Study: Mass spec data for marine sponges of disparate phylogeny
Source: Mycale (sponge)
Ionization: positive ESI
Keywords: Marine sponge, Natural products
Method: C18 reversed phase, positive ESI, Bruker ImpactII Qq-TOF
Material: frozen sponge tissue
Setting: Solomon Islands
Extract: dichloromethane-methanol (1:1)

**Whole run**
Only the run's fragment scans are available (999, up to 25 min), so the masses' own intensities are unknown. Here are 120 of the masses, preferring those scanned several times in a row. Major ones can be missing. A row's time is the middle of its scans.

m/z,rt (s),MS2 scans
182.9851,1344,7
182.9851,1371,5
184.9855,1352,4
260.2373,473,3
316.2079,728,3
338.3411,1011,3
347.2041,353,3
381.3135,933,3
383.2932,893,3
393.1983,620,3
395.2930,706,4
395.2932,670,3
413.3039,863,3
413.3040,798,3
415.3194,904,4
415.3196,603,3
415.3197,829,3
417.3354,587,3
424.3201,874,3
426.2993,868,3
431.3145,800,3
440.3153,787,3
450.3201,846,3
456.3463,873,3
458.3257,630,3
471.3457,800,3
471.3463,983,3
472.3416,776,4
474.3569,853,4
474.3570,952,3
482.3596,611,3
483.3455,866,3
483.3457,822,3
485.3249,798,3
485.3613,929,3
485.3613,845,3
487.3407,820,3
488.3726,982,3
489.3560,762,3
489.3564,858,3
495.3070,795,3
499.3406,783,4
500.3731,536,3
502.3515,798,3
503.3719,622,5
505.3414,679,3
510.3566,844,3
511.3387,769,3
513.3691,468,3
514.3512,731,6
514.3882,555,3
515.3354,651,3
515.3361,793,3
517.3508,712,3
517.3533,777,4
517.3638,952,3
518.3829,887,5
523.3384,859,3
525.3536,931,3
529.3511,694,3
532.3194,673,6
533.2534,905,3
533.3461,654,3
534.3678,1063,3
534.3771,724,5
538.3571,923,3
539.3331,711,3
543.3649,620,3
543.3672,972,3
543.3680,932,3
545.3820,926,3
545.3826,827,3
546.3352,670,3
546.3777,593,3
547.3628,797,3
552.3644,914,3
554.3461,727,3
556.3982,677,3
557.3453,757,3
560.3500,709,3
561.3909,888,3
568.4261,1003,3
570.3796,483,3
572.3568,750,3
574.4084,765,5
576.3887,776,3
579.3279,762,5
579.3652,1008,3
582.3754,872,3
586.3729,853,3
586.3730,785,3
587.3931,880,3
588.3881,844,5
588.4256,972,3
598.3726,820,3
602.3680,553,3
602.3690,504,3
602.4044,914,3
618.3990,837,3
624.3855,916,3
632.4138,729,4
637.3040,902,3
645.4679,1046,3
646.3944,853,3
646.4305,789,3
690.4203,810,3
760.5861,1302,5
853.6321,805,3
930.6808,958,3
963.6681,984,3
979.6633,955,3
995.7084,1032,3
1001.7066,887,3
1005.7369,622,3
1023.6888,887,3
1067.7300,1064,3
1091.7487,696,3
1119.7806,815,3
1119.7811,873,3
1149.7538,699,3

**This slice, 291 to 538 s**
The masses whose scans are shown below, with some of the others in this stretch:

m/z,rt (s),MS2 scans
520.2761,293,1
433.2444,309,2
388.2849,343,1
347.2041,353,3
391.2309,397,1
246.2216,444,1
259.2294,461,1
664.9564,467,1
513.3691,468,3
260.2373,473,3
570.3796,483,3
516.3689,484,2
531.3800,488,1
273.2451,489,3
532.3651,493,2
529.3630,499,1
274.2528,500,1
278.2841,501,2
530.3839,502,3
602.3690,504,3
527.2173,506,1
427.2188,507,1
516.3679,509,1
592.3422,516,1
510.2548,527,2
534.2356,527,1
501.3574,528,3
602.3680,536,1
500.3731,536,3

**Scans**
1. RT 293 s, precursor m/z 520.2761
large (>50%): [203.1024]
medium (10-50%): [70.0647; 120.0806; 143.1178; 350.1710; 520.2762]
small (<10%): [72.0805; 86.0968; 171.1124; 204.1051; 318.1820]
Likely formula C25H37N5O7 ([M+H]+, ion C25H38N5O7+). Class: Polypeptides.
Fragment ions:
- 520.2762 C25H38N5O7+ precursor
- 350.1710 C17H24N3O5+
- 203.1024 C8H15N2O4+
- 171.1124 C8H15N2O2+
- 143.1178 C7H15N2O+
- 120.0806 C8H10N+
- 86.0968 C5H12N+
- 72.0805 C4H10N+
- 70.0647 C4H8N+
Possible structures for C25H37N5O7 [M+H]+ (probability):
- 0.14 CC(N)C(=O)NC(C(=O)NC(Cc1ccccc1)C(=O)N1CCCC1C(=O)NC(CO)C(=O)O)C(C)C (in silico)
- 0.86 not listed

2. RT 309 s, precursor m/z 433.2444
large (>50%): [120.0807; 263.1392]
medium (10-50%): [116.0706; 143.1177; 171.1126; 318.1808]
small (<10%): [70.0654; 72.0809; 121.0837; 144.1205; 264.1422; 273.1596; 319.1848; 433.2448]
Likely formula C22H32N4O5 ([M+H]+, ion C22H33N4O5+).
Fragment ions:
- 433.2448 C22H33N4O5+ precursor
- 318.1808 C17H24N3O3+
- 263.1392 C14H19N2O3+
- 171.1126 C8H15N2O2+
- 143.1177 C7H15N2O+
- 120.0807 C8H10N+
- 116.0706 C5H10NO2+
- 72.0809 C4H10N+
Possible structures for C22H32N4O5 [M+H]+ (probability):
- 0.14 CC(N)C(=O)NC(C(=O)NC(Cc1ccccc1)C(=O)N1CCCC1C(=O)O)C(C)C (in silico)
- 0.86 not listed

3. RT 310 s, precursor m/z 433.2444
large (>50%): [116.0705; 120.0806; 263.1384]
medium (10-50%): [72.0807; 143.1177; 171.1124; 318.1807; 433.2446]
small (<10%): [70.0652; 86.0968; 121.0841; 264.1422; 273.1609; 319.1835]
Likely formula C22H32N4O5 ([M+H]+, ion C22H33N4O5+).
Fragment ions:
- 433.2446 C22H33N4O5+ precursor
- 318.1807 C17H24N3O3+
- 263.1384 C14H19N2O3+
- 171.1124 C8H15N2O2+
- 143.1177 C7H15N2O+
- 120.0806 C8H10N+
- 116.0705 C5H10NO2+
- 86.0968 C5H12N+
- 72.0807 C4H10N+
- 70.0652 C4H8N+
Possible structures for C22H32N4O5 [M+H]+ (probability):
- 0.14 CC(N)C(=O)NC(C(=O)NC(Cc1ccccc1)C(=O)N1CCCC1C(=O)O)C(C)C (in silico)
- 0.86 not listed

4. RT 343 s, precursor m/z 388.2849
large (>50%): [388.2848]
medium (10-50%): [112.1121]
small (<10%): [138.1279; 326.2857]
Composition C24H38NO3+; not identified further.
Fragment ions:
- 388.2848 C24H38NO3+ precursor
- 326.2857 C23H36N+ (loss of CH2O3)
- 138.1279 C9H16N+
- 112.1121 C7H14N+

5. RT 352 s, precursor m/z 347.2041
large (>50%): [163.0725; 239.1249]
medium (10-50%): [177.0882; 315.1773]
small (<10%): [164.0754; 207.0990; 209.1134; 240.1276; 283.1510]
[M+H]+ of C13H26N6O5; best candidate, uncertain: COCNc1nc(N(COC)COC)nc(N(COC)COC)n1.
Fragment ions:
- 315.1773 C12H23N6O4+ (loss of CH4O)
- 209.1134 C7H17N2O5+
- 177.0882 C7H9N6+
- 163.0725 C6H7N6+
Possible structures for C13H26N6O5 [M+H]+ (probability):
- 0.69 COCNc1nc(N(COC)COC)nc(N(COC)COC)n1
- 0.31 not listed

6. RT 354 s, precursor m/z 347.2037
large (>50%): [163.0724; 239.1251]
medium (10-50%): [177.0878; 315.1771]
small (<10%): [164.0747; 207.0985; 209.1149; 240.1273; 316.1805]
[M+H]+ of C13H26N6O5; best candidate, uncertain: COCNc1nc(N(COC)COC)nc(N(COC)COC)n1.
Fragment ions:
- 315.1771 C12H23N6O4+ (loss of CH4O)
- 207.0985 C7H15N2O5+
- 163.0724 C6H7N6+
Possible structures for C13H26N6O5 [M+H]+ (probability):
- 0.69 COCNc1nc(N(COC)COC)nc(N(COC)COC)n1
- 0.31 not listed

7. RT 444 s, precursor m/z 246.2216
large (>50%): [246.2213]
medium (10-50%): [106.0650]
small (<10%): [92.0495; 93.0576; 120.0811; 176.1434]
Composition C17H28N+; not identified further.
Fragment ions:
- 246.2213 C17H28N+ precursor
- 176.1434 C12H18N+ (loss of C5H10)
- 120.0811 C8H10N+
- 106.0650 C7H8N+
- 92.0495 C6H6N+

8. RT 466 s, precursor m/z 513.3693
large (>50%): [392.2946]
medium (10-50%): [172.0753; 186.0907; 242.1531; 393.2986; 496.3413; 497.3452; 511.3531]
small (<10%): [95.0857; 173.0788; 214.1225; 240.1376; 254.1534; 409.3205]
Losses from the precursor: NH3 to 496.3413. Candidate ion formulas, none certain: C31H49N2O4+ 0.72. If C31H49N2O4+: peaks explained: 496.3413 C31H46NO4+, 409.3205 C27H41N2O+, 392.2946 C27H38NO+, 254.1534 C17H20NO+, 242.1531 C16H20NO+, 240.1376 C16H18NO+, 214.1225 C14H16NO+, 186.0907 C12H12NO+, 172.0753 C11H10NO+, 95.0857 C7H11+. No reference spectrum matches.

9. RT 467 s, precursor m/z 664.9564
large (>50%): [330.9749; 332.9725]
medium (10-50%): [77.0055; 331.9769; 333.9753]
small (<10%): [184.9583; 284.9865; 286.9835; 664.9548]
Reads as inorganic or metal-containing ion.

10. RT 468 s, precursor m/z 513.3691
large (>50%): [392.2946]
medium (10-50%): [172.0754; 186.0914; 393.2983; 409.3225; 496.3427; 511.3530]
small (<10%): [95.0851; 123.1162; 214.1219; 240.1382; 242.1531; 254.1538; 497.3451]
Losses from the precursor: NH3 to 496.3427. Candidate ion formulas, none certain: C31H49N2O4+ 0.77. If C31H49N2O4+: fragment formulas: 496.3427 C31H46NO4+, 409.3225 C27H41N2O+, 392.2946 C27H38NO+, 254.1538 C17H20NO+, 242.1531 C16H20NO+, 240.1382 C16H18NO+, 214.1219 C14H16NO+, 186.0914 C12H12NO+, 172.0754 C11H10NO+, 95.0851 C7H11+. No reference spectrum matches.

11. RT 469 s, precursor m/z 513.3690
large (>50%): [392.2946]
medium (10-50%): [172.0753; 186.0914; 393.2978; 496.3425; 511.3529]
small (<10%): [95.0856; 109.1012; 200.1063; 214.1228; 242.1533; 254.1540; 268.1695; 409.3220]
Losses from the precursor: NH3 to 496.3425. Candidate ion formulas, none certain: C31H49N2O4+ 0.80. If C31H49N2O4+: assigned ions: 496.3425 C31H46NO4+, 409.3220 C27H41N2O+, 392.2946 C27H38NO+, 268.1695 C18H22NO+, 254.1540 C17H20NO+, 242.1533 C16H20NO+, 214.1228 C14H16NO+, 200.1063 C13H14NO+, 186.0914 C12H12NO+, 172.0753 C11H10NO+, 109.1012 C8H13+, 95.0856 C7H11+. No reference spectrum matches.

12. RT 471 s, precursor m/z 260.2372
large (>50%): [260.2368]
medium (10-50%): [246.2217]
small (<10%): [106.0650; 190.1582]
Likely formula C18H29N ([M+H]+, ion C18H30N+).
Fragment ions:
- 260.2368 C18H30N+ precursor
- 246.2217 C17H28N+ (loss of CH2)
- 190.1582 C13H20N+ (loss of C5H10)
- 106.0650 C7H8N+
Possible structures (probability):
- 0.11 1-azoniabicyclo[13.3.1]nonadeca-1(18),15(19),16-triene, c1cc2c[n+](c1)CCCCCCCCCCCCC2 as [M]+
- 0.04 C=C(CCc1ccc(NC(C)(C)CC)cc1)C(C)C as [M+H]+
- 0.85 not listed

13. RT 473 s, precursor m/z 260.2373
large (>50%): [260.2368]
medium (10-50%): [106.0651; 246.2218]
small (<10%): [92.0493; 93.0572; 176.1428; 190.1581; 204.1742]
Composition C18H30N+; not identified further.
Fragment ions:
- 260.2368 C18H30N+ precursor
- 246.2218 C17H28N+ (loss of CH2)
- 204.1742 C14H22N+ (loss of C4H8)
- 190.1581 C13H20N+ (loss of C5H10)
- 176.1428 C12H18N+ (loss of C6H12)
- 106.0651 C7H8N+
- 92.0493 C6H6N+

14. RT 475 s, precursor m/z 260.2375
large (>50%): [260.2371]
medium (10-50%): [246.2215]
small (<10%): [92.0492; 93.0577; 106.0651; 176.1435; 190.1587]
Composition C18H30N+; not identified further. Class: Pyridines and derivatives.
Fragment ions:
- 260.2371 C18H30N+ precursor
- 246.2215 C17H28N+ (loss of CH2)
- 190.1587 C13H20N+ (loss of C5H10)
- 176.1435 C12H18N+ (loss of C6H12)
- 106.0651 C7H8N+
- 92.0492 C6H6N+

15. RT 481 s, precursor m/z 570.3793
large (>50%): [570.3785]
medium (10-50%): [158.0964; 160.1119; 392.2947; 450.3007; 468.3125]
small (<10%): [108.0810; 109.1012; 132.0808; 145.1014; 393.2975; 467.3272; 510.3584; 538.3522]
Losses from the precursor: CH4O to 538.3522, C2H4O2 to 510.3584. Candidate ion formulas, none certain: C34H52NO6+ 0.57. If C34H52NO6+: fragments: 538.3522 C33H48NO5+, 510.3584 C32H48NO4+, 468.3125 C29H42NO4+, 450.3007 C29H40NO3+, 392.2947 C27H38NO+, 160.1119 C11H14N+, 158.0964 C11H12N+, 145.1014 C11H13+, 132.0808 C9H10N+, 109.1012 C8H13+, 108.0810 C7H10N+. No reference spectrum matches.

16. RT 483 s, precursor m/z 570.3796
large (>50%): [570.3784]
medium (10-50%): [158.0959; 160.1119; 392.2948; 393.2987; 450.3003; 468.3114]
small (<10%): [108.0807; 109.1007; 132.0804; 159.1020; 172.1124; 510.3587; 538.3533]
Losses from the precursor: CH4O to 538.3533, C2H4O2 to 510.3587. Low-mass fragments fit 172.1124 C12H14N+, 160.1119 C11H14N+, 158.0959 C11H12N+, 132.0804 C9H10N+, 109.1007 C8H13+, 108.0807 C7H10N+. Candidate ion formulas, none certain: C34H52NO6+ 0.50. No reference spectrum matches.

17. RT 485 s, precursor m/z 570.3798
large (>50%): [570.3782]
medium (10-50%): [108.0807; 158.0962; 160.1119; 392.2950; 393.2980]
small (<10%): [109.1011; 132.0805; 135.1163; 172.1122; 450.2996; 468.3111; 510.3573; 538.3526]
Losses from the precursor: CH4O to 538.3526, C2H4O2 to 510.3573. Low-mass fragments fit 172.1122 C12H14N+, 160.1119 C11H14N+, 158.0962 C11H12N+, 132.0805 C9H10N+, 109.1011 C8H13+, 108.0807 C7H10N+. Candidate ion formulas, none certain: C34H52NO6+ 0.39. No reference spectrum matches.

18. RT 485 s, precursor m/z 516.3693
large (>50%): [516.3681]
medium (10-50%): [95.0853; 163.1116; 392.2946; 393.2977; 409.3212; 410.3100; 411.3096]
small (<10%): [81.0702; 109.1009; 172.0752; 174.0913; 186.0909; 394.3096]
Low-mass fragments fit 109.1009 C8H13+, 95.0853 C7H11+, 81.0702 C6H9+. No confident formula. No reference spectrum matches.

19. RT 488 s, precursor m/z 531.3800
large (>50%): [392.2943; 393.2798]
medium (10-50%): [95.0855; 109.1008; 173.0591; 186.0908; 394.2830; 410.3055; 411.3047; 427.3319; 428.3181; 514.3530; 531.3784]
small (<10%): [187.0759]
Losses from the precursor: NH3 to 514.3530. Low-mass fragments fit 109.1008 C8H13+, 95.0855 C7H11+. No confident formula. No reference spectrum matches.

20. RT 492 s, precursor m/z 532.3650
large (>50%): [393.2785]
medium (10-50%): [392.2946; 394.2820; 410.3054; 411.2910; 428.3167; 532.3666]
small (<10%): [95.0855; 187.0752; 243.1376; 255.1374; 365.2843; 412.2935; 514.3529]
Low-mass fragments fit 95.0855 C7H11+. No confident formula. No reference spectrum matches.

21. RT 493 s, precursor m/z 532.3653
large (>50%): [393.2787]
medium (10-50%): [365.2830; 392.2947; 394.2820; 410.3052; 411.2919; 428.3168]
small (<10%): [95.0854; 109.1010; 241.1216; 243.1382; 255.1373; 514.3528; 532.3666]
Low-mass fragments fit 109.1010 C8H13+, 95.0854 C7H11+. No confident formula. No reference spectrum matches.

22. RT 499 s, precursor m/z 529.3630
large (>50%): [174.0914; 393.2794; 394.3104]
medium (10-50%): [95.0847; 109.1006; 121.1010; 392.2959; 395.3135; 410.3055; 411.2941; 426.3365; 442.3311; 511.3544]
Losses from the precursor: H2O to 511.3544. Candidate ion formulas, none certain: C31H49N2O5+ 0.76. If right, neutral C31H48N2O5, [M+H]+. If C31H49N2O5+: assigned ions: 511.3544 C31H47N2O4+, 442.3311 C28H44NO3+, 426.3365 C28H44NO2+, 410.3055 C27H40NO2+, 394.3104 C27H40NO+, 393.2794 C27H37O2+, 392.2959 C27H38NO+, 174.0914 C11H12NO+, 109.1006 C8H13+, 95.0847 C7H11+. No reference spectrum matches.

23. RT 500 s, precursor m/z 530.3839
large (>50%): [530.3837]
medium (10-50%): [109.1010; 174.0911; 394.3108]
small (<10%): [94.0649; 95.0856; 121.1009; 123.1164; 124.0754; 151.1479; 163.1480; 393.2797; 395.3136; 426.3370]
Likely formula C32H51NO5 ([M+H]+, ion C32H52NO5+).
Fragment ions:
- 530.3837 C32H52NO5+ precursor
- 426.3370 C28H44NO2+
- 394.3108 C27H40NO+
- 174.0911 C11H12NO+
- 163.1480 C12H19+
- 124.0754 C7H10NO+
- 109.1010 C8H13+
- 95.0856 C7H11+
- 94.0649 C6H8N+
Possible structures for C32H51NO5 [M+H]+ (probability):
- 0.10 CCC1(C)CCCC2(C)C1CCC1(C)C2CC(OC(=O)CC(C)O)C2(C)C3=C(C(C)NC3=O)C(OC)CC12 (in silico)
- 0.90 not listed

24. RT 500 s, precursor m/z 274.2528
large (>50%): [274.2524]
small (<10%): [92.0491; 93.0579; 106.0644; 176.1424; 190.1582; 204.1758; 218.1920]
Likely formula C19H31N ([M+H]+, ion C19H32N+).
Fragment ions:
- 274.2524 C19H32N+ precursor
- 204.1758 C14H22N+ (loss of C5H10)
- 190.1582 C13H20N+ (loss of C6H12)
- 176.1424 C12H18N+ (loss of C7H14)
- 106.0644 C7H8N+
- 92.0491 C6H6N+
Possible structures for C19H31N [M+H]+ (probability):
- 0.13 CCCCCC=CCCCCCCCc1cccnc1 (in silico)
- 0.87 not listed

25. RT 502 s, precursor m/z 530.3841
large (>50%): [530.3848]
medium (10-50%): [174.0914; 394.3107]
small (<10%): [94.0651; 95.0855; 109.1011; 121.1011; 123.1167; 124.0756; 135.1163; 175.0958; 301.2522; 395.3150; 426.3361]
Likely formula C32H51NO5 ([M+H]+, ion C32H52NO5+).
Fragment ions:
- 530.3848 C32H52NO5+ precursor
- 426.3361 C28H44NO2+
- 394.3107 C27H40NO+
- 301.2522 C21H33O+
- 174.0914 C11H12NO+
- 124.0756 C7H10NO+
- 109.1011 C8H13+
- 95.0855 C7H11+
- 94.0651 C6H8N+
Possible structures for C32H51NO5 [M+H]+ (probability):
- 0.10 CCC1(C)CCCC2(C)C1CCC1(C)C2CC(OC(=O)CC(C)O)C2(C)C3=C(C(C)NC3=O)C(OC)CC12 (in silico)
- 0.90 not listed

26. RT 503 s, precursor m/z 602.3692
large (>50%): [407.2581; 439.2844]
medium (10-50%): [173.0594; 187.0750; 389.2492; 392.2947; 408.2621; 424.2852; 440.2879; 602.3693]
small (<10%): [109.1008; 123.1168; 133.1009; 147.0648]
Candidate ion formulas, none certain: C34H52NO8+ 0.56. If C34H52NO8+: peaks explained: 439.2844 C28H39O4+, 424.2852 C27H38NO3+, 407.2581 C27H35O3+, 392.2947 C27H38NO+, 389.2492 C20H37O7+, 187.0750 C12H11O2+, 173.0594 C11H9O2+, 147.0648 C6H11O4+, 133.1009 C10H13+, 109.1008 C8H13+. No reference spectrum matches.

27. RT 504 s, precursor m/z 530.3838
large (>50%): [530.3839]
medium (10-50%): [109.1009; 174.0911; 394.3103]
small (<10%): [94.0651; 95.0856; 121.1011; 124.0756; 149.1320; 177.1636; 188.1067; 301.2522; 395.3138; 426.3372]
Likely formula C32H51NO5 ([M+H]+, ion C32H52NO5+).
Fragment ions:
- 530.3839 C32H52NO5+ precursor
- 426.3372 C28H44NO2+
- 394.3103 C27H40NO+
- 301.2522 C21H33O+
- 188.1067 C12H14NO+
- 177.1636 C13H21+
- 174.0911 C11H12NO+
- 149.1320 C11H17+
- 124.0756 C7H10NO+
- 109.1009 C8H13+
- 95.0856 C7H11+
- 94.0651 C6H8N+
Possible structures for C32H51NO5 [M+H]+ (probability):
- 0.10 CCC1(C)CCCC2(C)C1CCC1(C)C2CC(OC(=O)CC(C)O)C2(C)C3=C(C(C)NC3=O)C(OC)CC12 (in silico)
- 0.90 not listed

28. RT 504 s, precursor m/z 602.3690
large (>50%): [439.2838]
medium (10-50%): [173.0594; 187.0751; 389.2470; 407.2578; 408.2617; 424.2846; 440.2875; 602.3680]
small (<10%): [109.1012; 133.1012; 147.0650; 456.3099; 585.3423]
Candidate ion formulas, none certain: C34H52NO8+ 0.51. If C34H52NO8+: peaks explained: 585.3423 C34H49O8+, 456.3099 C28H42NO4+, 439.2838 C28H39O4+, 424.2846 C27H38NO3+, 407.2578 C27H35O3+, 187.0751 C12H11O2+, 173.0594 C11H9O2+, 147.0650 C6H11O4+, 133.1012 C10H13+, 109.1012 C8H13+. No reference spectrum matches.

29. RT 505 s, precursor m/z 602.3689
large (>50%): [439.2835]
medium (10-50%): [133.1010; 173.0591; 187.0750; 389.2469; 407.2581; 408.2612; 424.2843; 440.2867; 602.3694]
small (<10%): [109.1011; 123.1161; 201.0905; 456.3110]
Low-mass fragments fit 133.1010 C10H13+, 109.1011 C8H13+. No confident formula. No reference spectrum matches.

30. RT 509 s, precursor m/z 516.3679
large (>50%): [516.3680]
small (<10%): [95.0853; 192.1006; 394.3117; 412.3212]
Best ion formula, uncertain: C31H50NO5+.
Fragment ions:
- 516.3680 C31H50NO5+ precursor
- 412.3212 C27H42NO2+
- 394.3117 C27H40NO+
- 192.1006 C11H14NO2+
- 95.0853 C7H11+

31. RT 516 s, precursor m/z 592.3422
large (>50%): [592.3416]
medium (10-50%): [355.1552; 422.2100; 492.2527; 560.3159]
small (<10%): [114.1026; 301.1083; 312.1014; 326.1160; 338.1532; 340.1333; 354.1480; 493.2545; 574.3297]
Losses from the precursor: H2O to 574.3297, CH4O to 560.3159. Candidate ion formulas, none certain: C39H46NO4+ 0.59. If C39H46NO4+: assigned product ions: 574.3297 C39H44NO3+, 560.3159 C38H42NO3+, 492.2527 C33H34NO3+, 422.2100 C29H28NO2+, 354.1480 C24H20NO2+, 340.1333 C23H18NO2+, 338.1532 C24H20NO+, 326.1160 C22H16NO2+, 312.1014 C21H14NO2+. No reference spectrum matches.

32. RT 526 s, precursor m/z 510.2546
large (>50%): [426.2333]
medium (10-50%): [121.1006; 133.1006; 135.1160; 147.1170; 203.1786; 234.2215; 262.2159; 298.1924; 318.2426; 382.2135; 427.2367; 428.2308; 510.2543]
Low-mass fragments fit 147.1170 C11H15+, 133.1006 C10H13+. No confident formula. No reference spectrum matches.

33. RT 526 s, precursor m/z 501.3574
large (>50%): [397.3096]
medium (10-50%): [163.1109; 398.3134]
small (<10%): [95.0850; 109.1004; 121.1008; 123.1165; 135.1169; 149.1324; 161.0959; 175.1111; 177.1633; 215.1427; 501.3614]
Likely formula C31H48O5 ([M+H]+, ion C31H49O5+).
Fragment ions:
- 501.3614 C31H49O5+ precursor
- 397.3096 C27H41O2+
- 215.1427 C15H19O+
- 177.1633 C13H21+
- 175.1111 C12H15O+
- 163.1109 C11H15O+
- 161.0959 C11H13O+
- 149.1324 C11H17+
- 109.1004 C8H13+
- 95.0850 C7H11+

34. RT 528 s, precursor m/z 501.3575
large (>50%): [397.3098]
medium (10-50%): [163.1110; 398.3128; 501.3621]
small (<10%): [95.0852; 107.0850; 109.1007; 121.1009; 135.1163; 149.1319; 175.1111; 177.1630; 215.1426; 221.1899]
Likely formula C31H48O5 ([M+H]+, ion C31H49O5+).
Fragment ions:
- 397.3098 C27H41O2+
- 221.1899 C15H25O+
- 215.1426 C15H19O+
- 177.1630 C13H21+
- 175.1111 C12H15O+
- 163.1110 C11H15O+
- 149.1319 C11H17+
- 109.1007 C8H13+
- 107.0850 C8H11+
- 95.0852 C7H11+

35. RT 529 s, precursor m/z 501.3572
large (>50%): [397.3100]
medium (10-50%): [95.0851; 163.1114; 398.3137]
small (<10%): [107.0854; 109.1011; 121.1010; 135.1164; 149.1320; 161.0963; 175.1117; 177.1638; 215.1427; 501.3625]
Likely formula C31H48O5 ([M+H]+, ion C31H49O5+).
Fragment ions:
- 397.3100 C27H41O2+
- 215.1427 C15H19O+
- 177.1638 C13H21+
- 175.1117 C12H15O+
- 163.1114 C11H15O+
- 161.0963 C11H13O+
- 149.1320 C11H17+
- 109.1011 C8H13+
- 107.0854 C8H11+
- 95.0851 C7H11+

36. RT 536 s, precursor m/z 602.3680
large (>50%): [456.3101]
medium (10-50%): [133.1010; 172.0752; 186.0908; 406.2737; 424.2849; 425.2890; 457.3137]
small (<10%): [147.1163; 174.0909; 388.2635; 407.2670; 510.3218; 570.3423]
Losses from the precursor: C6H10O4 to 456.3101. Low-mass fragments fit 147.1163 C11H15+, 133.1010 C10H13+. Candidate ion formulas, none certain: C34H52NO8+ 0.34. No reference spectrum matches.

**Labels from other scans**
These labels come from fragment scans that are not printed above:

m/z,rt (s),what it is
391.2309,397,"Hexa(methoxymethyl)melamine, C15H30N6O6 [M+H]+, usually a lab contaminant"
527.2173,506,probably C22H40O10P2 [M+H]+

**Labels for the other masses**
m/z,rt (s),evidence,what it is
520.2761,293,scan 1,probably C25H37N5O7 [M+H]+
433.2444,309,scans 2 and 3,probably C22H32N4O5 [M+H]+
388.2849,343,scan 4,C24H38NO3+
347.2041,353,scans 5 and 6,"tentatively COCNc1nc(N(COC)COC)nc(N(COC)COC)n1, C13H26N6O5 [M+H]+, usually a lab contaminant"
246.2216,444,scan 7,C17H28N+
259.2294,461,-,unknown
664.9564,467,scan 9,probably an inorganic or metal-containing ion
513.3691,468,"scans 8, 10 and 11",unknown
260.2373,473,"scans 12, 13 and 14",probably C18H29N [M+H]+
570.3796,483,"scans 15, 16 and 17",unknown
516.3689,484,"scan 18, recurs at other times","unknown (perhaps background, or a peak's tail)"
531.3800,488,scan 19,unknown
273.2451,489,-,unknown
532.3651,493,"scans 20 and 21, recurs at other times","unknown (perhaps background, or a peak's tail)"
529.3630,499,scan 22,unknown
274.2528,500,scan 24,probably C19H31N [M+H]+
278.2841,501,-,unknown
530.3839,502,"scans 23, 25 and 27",probably C32H51NO5 [M+H]+
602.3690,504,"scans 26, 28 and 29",unknown
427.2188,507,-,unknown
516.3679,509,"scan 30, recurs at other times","tentatively C31H50NO5+ (perhaps background, or a peak's tail)"
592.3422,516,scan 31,unknown
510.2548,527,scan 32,unknown
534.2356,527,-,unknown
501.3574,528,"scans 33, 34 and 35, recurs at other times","probably C31H48O5 [M+H]+ (perhaps background, or a peak's tail)"
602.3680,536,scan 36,unknown
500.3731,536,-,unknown